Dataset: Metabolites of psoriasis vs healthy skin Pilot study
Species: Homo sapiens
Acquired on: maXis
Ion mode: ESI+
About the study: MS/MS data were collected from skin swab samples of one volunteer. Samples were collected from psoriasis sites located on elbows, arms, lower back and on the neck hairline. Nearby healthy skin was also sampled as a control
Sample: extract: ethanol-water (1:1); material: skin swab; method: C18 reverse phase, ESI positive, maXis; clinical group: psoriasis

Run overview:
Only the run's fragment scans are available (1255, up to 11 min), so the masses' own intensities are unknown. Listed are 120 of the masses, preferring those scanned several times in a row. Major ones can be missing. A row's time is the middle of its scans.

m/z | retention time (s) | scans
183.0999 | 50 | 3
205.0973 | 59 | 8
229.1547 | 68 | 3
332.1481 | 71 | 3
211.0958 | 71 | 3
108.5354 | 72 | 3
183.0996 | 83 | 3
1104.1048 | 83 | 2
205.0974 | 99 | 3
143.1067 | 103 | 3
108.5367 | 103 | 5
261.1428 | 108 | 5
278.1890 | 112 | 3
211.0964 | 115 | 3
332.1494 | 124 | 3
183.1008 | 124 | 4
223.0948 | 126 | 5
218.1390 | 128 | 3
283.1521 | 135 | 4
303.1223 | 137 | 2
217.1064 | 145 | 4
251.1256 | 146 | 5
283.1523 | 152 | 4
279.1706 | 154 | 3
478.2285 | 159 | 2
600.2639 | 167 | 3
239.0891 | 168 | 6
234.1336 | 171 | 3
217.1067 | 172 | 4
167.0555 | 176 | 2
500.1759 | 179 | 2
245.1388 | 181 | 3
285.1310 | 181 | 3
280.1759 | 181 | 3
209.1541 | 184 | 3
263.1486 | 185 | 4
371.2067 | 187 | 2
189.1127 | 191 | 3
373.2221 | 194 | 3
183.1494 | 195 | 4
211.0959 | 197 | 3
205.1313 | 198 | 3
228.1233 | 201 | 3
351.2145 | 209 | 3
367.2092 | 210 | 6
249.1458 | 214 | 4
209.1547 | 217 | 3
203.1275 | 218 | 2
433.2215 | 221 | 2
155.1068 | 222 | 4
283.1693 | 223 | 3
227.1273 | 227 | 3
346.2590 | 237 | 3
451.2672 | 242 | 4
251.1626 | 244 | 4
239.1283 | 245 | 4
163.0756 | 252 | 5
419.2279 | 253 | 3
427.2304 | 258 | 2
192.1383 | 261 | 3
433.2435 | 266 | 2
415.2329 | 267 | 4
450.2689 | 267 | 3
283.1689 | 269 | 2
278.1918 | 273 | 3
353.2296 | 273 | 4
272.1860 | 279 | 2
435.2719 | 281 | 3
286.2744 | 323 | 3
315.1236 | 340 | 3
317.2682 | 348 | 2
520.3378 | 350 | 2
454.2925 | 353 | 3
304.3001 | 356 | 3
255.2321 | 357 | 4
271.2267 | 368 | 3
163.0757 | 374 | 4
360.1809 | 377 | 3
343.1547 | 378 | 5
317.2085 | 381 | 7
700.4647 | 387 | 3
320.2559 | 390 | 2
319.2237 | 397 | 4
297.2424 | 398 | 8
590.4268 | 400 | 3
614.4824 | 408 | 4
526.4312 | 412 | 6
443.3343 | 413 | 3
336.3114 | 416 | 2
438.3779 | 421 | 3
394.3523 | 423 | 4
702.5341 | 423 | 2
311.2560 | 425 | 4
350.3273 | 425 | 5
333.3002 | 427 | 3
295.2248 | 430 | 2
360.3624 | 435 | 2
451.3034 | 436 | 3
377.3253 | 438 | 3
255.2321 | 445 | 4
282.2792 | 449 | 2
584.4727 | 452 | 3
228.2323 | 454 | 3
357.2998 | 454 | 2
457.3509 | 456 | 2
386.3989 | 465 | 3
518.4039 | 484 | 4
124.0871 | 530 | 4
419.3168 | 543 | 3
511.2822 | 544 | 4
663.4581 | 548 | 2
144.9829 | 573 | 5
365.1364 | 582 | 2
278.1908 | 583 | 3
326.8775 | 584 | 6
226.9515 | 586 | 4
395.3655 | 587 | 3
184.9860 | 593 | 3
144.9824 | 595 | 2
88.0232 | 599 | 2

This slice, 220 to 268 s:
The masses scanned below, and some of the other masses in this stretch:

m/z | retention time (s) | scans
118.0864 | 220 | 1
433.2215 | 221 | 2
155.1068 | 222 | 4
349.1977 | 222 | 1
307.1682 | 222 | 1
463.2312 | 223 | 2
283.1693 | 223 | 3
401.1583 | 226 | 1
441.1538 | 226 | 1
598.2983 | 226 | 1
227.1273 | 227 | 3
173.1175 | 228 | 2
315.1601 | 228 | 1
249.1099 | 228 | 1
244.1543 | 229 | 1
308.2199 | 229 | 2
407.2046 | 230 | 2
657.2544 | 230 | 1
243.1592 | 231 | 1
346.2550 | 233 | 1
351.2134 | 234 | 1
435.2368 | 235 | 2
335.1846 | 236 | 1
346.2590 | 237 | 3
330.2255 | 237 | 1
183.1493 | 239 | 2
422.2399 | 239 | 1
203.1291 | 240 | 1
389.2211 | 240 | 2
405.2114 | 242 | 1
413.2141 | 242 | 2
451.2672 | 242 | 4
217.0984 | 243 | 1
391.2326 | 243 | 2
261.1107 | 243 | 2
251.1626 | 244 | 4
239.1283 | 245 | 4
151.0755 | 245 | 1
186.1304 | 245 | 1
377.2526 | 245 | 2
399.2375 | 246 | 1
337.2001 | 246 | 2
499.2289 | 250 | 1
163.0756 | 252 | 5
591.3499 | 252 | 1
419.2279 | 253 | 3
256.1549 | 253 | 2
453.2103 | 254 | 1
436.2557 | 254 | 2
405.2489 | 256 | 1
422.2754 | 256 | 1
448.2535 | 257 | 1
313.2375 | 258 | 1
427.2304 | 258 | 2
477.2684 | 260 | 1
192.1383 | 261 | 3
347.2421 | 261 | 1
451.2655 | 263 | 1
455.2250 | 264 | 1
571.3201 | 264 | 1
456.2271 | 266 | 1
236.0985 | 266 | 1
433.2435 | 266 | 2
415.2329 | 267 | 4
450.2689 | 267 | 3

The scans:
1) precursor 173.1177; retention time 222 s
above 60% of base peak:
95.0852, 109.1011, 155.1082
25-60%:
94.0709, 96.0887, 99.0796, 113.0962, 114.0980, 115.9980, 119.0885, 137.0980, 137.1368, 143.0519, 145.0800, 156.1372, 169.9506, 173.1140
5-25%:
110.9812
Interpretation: The ion is C9H17O3+.

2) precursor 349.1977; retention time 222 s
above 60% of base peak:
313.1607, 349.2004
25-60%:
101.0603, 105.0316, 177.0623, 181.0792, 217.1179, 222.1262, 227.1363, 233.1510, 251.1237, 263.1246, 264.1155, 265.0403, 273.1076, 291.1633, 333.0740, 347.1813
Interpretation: Low-mass fragments fit 101.0603 C5H9O2+. No confident formula. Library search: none.

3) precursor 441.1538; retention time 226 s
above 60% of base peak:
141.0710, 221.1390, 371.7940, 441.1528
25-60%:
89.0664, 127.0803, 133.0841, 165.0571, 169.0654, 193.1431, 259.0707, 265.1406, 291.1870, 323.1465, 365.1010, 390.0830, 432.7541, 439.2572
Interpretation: Tentative composition C22H26NaO8+. This ion alone may not settle the call. Much of the strong signal is not assigned to this ion.

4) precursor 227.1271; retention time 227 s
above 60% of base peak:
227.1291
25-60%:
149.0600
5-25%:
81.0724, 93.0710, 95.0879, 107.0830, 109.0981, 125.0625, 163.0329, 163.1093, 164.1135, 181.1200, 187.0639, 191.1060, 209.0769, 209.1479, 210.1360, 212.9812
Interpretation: The ion is C12H19O4+. A better scan would help confirm this. Much of the strong signal is not assigned to this ion.

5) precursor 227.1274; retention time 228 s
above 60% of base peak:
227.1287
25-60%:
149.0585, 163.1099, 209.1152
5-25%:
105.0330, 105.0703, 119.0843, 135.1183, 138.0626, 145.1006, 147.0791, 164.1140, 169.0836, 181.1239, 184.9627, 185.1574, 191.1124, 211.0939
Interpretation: The ion is C12H19O4+. A better scan would help confirm this.

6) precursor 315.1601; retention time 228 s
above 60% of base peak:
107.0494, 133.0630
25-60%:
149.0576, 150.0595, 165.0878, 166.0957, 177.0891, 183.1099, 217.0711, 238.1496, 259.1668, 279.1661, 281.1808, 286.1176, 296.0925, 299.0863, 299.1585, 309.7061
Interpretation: Tentative composition C19H23O4+. Much of the strong signal is not assigned to this ion.

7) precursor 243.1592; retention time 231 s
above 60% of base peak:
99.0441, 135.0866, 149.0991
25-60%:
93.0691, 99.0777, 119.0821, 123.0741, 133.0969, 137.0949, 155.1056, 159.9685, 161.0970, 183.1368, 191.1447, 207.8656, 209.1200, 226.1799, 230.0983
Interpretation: Neutral losses: C2H4O2 to 183.1368. Low-mass fragments fit 99.0441 C5H7O2+. No confident formula. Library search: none.

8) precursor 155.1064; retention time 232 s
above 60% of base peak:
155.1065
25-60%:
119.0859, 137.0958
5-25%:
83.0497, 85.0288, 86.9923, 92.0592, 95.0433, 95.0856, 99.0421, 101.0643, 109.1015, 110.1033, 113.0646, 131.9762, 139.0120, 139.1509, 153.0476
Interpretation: The ion is C9H15O2+.

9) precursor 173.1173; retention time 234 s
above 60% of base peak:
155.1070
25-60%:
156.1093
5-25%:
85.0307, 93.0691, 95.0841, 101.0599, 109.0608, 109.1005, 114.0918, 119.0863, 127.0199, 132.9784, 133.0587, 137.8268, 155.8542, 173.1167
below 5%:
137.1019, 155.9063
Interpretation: Ion C9H17O3+, likely [M+H]+ of C9H16O3; structure open. A better scan would help confirm this. (p = 0.90).
Annotated peaks:
- 173.1167: C9H17O3+ (precursor)
- 155.1070: C9H15O2+ (loss of H2O)
- 119.0863: C9H11+ (loss of 3 H2O)
- 109.1005: C8H13+ (loss of CH2O2 + H2O)
- 101.0599: C5H9O2+ (loss of C4H8O)
- 93.0691: C7H9+
Possible structures for C9H16O3 [M+H]+ (probability):
- 4-oxononanoic acid, CCCCCC(=O)CCC(=O)O: 18%
- 6-(2-hydroxybutyl)oxan-2-one, CCC(O)CC1CCCC(=O)O1: 5%
- not listed: 77%

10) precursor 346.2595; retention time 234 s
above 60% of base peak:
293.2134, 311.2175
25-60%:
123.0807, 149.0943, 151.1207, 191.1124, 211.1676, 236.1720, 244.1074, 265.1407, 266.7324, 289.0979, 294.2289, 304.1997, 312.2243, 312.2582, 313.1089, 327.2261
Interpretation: Tentative composition C18H36NO5+. A better scan would help confirm this. Much of the strong signal is not assigned to this ion.

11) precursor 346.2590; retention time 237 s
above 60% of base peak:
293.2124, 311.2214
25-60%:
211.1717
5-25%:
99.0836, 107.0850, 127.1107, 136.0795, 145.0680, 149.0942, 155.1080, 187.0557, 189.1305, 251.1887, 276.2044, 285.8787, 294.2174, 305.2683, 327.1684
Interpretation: Tentative composition C18H36NO5+. Much of the strong signal is not assigned to this ion.

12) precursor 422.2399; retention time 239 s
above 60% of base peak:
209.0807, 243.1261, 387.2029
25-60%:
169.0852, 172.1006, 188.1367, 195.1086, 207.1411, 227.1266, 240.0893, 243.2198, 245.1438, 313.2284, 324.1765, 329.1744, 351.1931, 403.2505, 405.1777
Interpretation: Neutral losses: H2O + NH3 to 387.2029. No confident formula. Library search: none.

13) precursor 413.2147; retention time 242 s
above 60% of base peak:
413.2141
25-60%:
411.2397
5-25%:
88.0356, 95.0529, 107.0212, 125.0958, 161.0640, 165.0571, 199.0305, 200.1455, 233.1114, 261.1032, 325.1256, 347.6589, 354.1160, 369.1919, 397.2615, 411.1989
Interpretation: The ion is C19H34NaO8+. This ion alone may not settle the call.

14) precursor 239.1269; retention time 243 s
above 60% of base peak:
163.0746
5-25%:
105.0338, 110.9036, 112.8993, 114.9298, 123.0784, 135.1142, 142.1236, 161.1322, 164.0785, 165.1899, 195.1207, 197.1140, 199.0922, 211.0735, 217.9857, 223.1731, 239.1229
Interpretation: The ion is C13H19O4+. A better scan would help confirm this.

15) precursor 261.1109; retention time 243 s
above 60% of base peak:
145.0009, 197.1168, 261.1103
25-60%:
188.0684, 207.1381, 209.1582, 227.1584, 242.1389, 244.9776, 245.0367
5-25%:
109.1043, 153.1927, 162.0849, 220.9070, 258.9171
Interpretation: Tentative composition C13H18NaO4+. A better scan would help confirm this. Much of the strong signal is not assigned to this ion.

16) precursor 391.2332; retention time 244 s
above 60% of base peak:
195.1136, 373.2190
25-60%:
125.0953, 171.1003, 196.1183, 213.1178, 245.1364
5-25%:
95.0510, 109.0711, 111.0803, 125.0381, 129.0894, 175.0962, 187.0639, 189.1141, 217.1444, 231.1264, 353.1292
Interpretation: Tentative composition C19H35O8+. Much of the strong signal is not assigned to this ion.

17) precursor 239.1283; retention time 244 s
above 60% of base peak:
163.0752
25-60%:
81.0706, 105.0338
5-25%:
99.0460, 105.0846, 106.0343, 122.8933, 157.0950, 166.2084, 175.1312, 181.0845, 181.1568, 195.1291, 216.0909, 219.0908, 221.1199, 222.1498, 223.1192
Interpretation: Tentative composition C13H19O4+.

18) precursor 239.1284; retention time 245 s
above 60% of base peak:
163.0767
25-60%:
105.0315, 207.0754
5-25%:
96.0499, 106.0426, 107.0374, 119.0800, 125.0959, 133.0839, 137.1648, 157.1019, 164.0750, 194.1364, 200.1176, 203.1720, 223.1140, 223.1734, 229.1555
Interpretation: The ion is C13H19O4+. A better scan would help confirm this. Much of the strong signal is not assigned to this ion.

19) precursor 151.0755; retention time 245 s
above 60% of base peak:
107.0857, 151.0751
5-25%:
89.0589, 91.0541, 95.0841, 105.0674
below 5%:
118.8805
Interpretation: Ion C9H11O2+, likely [M+H]+ of C9H10O2; structure open. (p = 0.94). Class: Benzene and substituted derivatives.
Annotated peaks:
- 151.0751: C9H11O2+ (precursor)
- 107.0857: C8H11+ (loss of CO2)
- 91.0541: C7H7+ (loss of C2H4O2)
Possible structures for C9H10O2 [M+H]+ (probability):
- 3,4-Dimethylbenzoic acid, Cc1ccc(C(=O)O)cc1C: 22%
- Hydrocinnamic acid, O=C(O)CCc1ccccc1: 9%
- 3,5-dimethylbenzoic acid, Cc1cc(C)cc(C(=O)O)c1: 8%
- 2,3-dimethylbenzoic acid, Cc1cccc(C(=O)O)c1C: 7%
- 2,4-dimethylbenzoic acid, Cc1ccc(C(=O)O)c(C)c1: 5%
- not listed: 49%

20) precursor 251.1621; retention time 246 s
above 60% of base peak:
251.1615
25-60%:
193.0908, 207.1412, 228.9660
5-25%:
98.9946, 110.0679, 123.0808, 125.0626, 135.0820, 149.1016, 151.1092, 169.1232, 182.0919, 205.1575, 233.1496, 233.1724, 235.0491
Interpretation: Neutral losses: CH2O2 to 205.1575. No confident formula. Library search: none.

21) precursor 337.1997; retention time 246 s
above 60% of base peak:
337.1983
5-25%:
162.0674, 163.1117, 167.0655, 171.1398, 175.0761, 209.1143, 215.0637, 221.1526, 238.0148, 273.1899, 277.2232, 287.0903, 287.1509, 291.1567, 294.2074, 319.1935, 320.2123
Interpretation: Neutral losses: C2H6O to 291.1567. Low-mass fragments fit 163.1117 C11H15O+. No confident formula. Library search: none.

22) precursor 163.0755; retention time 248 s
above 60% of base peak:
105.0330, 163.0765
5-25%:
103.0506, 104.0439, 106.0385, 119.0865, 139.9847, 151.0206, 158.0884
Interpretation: The ion is C10H11O2+. A better scan would help confirm this.

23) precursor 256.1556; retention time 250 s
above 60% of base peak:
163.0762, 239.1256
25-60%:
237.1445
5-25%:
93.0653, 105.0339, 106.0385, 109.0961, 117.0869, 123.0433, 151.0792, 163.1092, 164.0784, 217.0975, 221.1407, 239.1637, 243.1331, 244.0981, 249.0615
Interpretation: The ion is C13H22NO4+. A better scan would help confirm this.

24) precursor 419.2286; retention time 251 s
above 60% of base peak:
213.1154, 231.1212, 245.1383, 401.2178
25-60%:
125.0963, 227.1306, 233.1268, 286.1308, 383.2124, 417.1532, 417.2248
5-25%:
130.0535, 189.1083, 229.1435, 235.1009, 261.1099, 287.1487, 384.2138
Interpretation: Tentative composition C20H35O9+. A better scan would help confirm this. Much of the strong signal is not assigned to this ion.

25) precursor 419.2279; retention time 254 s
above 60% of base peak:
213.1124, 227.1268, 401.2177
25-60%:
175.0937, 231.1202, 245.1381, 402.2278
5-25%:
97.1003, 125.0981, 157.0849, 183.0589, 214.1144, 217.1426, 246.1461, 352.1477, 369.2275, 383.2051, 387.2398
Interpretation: Tentative composition C20H35O9+.
Annotated peaks:
- 401.2177: C20H33O8+ (loss of H2O)
- 383.2051: C20H31O7+ (loss of 2 H2O)
- 245.1381: C12H21O5+
- 227.1268: C12H19O4+
- 217.1426: C11H21O4+
- 213.1124: C11H17O4+
- 97.1003: C7H13+

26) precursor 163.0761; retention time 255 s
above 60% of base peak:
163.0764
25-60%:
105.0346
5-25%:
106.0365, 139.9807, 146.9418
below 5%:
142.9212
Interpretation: The ion is C10H11O2+. A better scan would help confirm this.

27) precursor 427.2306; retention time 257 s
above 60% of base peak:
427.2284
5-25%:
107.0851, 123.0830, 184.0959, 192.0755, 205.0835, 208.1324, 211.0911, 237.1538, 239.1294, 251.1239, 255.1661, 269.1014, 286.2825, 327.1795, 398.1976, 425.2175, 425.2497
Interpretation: The ion is C20H36NaO8+. This ion alone may not settle the call.

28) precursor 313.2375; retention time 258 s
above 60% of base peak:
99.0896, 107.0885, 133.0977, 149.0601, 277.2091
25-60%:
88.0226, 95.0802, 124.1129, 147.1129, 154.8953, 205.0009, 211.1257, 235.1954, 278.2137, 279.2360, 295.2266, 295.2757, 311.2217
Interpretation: Tentative composition C18H33O4+. Much of the strong signal is not assigned to this ion.

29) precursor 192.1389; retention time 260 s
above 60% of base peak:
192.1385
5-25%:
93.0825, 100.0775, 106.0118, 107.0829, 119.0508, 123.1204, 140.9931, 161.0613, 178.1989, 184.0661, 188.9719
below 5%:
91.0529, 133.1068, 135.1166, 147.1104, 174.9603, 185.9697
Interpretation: The ion is C12H18NO+. A better scan would help confirm this.

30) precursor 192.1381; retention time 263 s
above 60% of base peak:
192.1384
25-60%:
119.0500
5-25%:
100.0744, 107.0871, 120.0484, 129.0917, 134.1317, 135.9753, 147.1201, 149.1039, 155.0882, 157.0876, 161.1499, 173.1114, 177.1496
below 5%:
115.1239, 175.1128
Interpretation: The ion is C12H18NO+.

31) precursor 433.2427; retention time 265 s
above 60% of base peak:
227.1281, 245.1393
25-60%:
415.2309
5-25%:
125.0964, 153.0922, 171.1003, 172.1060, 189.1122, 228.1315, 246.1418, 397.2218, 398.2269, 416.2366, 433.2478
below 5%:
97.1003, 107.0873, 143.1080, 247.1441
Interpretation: Tentative composition C21H37O9+.
Annotated peaks:
- 433.2478: C21H37O9+ (precursor)
- 415.2309: C21H35O8+ (loss of H2O)
- 397.2218: C21H33O7+ (loss of 2 H2O)
- 245.1393: C12H21O5+
- 227.1281: C12H19O4+
- 189.1122: C9H17O4+
- 125.0964: C8H13O+
- 97.1003: C7H13+

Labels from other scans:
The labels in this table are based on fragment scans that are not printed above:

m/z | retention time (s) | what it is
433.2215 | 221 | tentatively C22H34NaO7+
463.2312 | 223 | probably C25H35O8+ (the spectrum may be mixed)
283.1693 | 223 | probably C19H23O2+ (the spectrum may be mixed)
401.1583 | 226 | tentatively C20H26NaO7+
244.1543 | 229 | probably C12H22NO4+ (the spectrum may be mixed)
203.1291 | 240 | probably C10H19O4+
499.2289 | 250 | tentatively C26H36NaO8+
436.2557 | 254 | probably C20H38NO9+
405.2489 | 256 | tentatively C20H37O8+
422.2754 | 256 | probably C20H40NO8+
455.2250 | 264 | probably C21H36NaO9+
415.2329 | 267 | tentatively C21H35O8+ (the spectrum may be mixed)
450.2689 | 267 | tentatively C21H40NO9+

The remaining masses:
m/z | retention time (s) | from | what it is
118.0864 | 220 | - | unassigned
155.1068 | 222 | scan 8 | probably C9H15O2+
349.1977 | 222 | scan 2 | unassigned
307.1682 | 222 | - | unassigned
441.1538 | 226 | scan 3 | tentatively C22H26NaO8+ (the spectrum may be mixed)
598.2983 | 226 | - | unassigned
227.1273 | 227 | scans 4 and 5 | probably C12H19O4+ (the spectrum may be mixed)
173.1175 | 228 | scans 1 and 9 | probably C9H16O3 [M+H]+
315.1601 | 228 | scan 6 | tentatively C19H23O4+ (the spectrum may be mixed)
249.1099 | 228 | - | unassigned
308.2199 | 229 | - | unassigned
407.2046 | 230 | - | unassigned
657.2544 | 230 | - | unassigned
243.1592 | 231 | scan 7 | unassigned
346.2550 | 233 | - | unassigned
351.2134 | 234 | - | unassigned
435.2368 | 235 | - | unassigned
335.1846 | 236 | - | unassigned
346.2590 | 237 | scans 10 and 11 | tentatively C18H36NO5+ (the spectrum may be mixed)
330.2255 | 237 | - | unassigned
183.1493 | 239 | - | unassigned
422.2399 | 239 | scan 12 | unassigned
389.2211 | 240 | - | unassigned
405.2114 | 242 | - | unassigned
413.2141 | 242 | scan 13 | probably C19H34NaO8+
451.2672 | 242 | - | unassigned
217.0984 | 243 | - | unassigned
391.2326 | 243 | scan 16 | tentatively C19H35O8+ (the spectrum may be mixed)
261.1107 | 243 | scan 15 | tentatively C13H18NaO4+ (the spectrum may be mixed)
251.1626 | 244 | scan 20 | unassigned
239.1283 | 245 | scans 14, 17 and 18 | probably C13H19O4+
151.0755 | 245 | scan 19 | probably C9H10O2 [M+H]+
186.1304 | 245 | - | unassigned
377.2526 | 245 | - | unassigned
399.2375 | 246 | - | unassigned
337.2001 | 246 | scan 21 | unassigned
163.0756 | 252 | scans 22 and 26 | probably C10H11O2+
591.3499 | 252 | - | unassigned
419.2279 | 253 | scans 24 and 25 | tentatively C20H35O9+ (the spectrum may be mixed)
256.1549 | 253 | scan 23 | probably C13H22NO4+
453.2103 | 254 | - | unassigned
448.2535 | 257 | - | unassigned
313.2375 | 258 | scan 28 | tentatively C18H33O4+ (the spectrum may be mixed)
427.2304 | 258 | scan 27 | probably C20H36NaO8+
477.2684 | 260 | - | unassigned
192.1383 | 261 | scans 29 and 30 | probably C12H18NO+
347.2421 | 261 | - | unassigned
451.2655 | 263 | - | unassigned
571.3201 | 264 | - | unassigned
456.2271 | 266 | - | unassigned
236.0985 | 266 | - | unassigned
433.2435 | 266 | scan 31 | tentatively C21H37O9+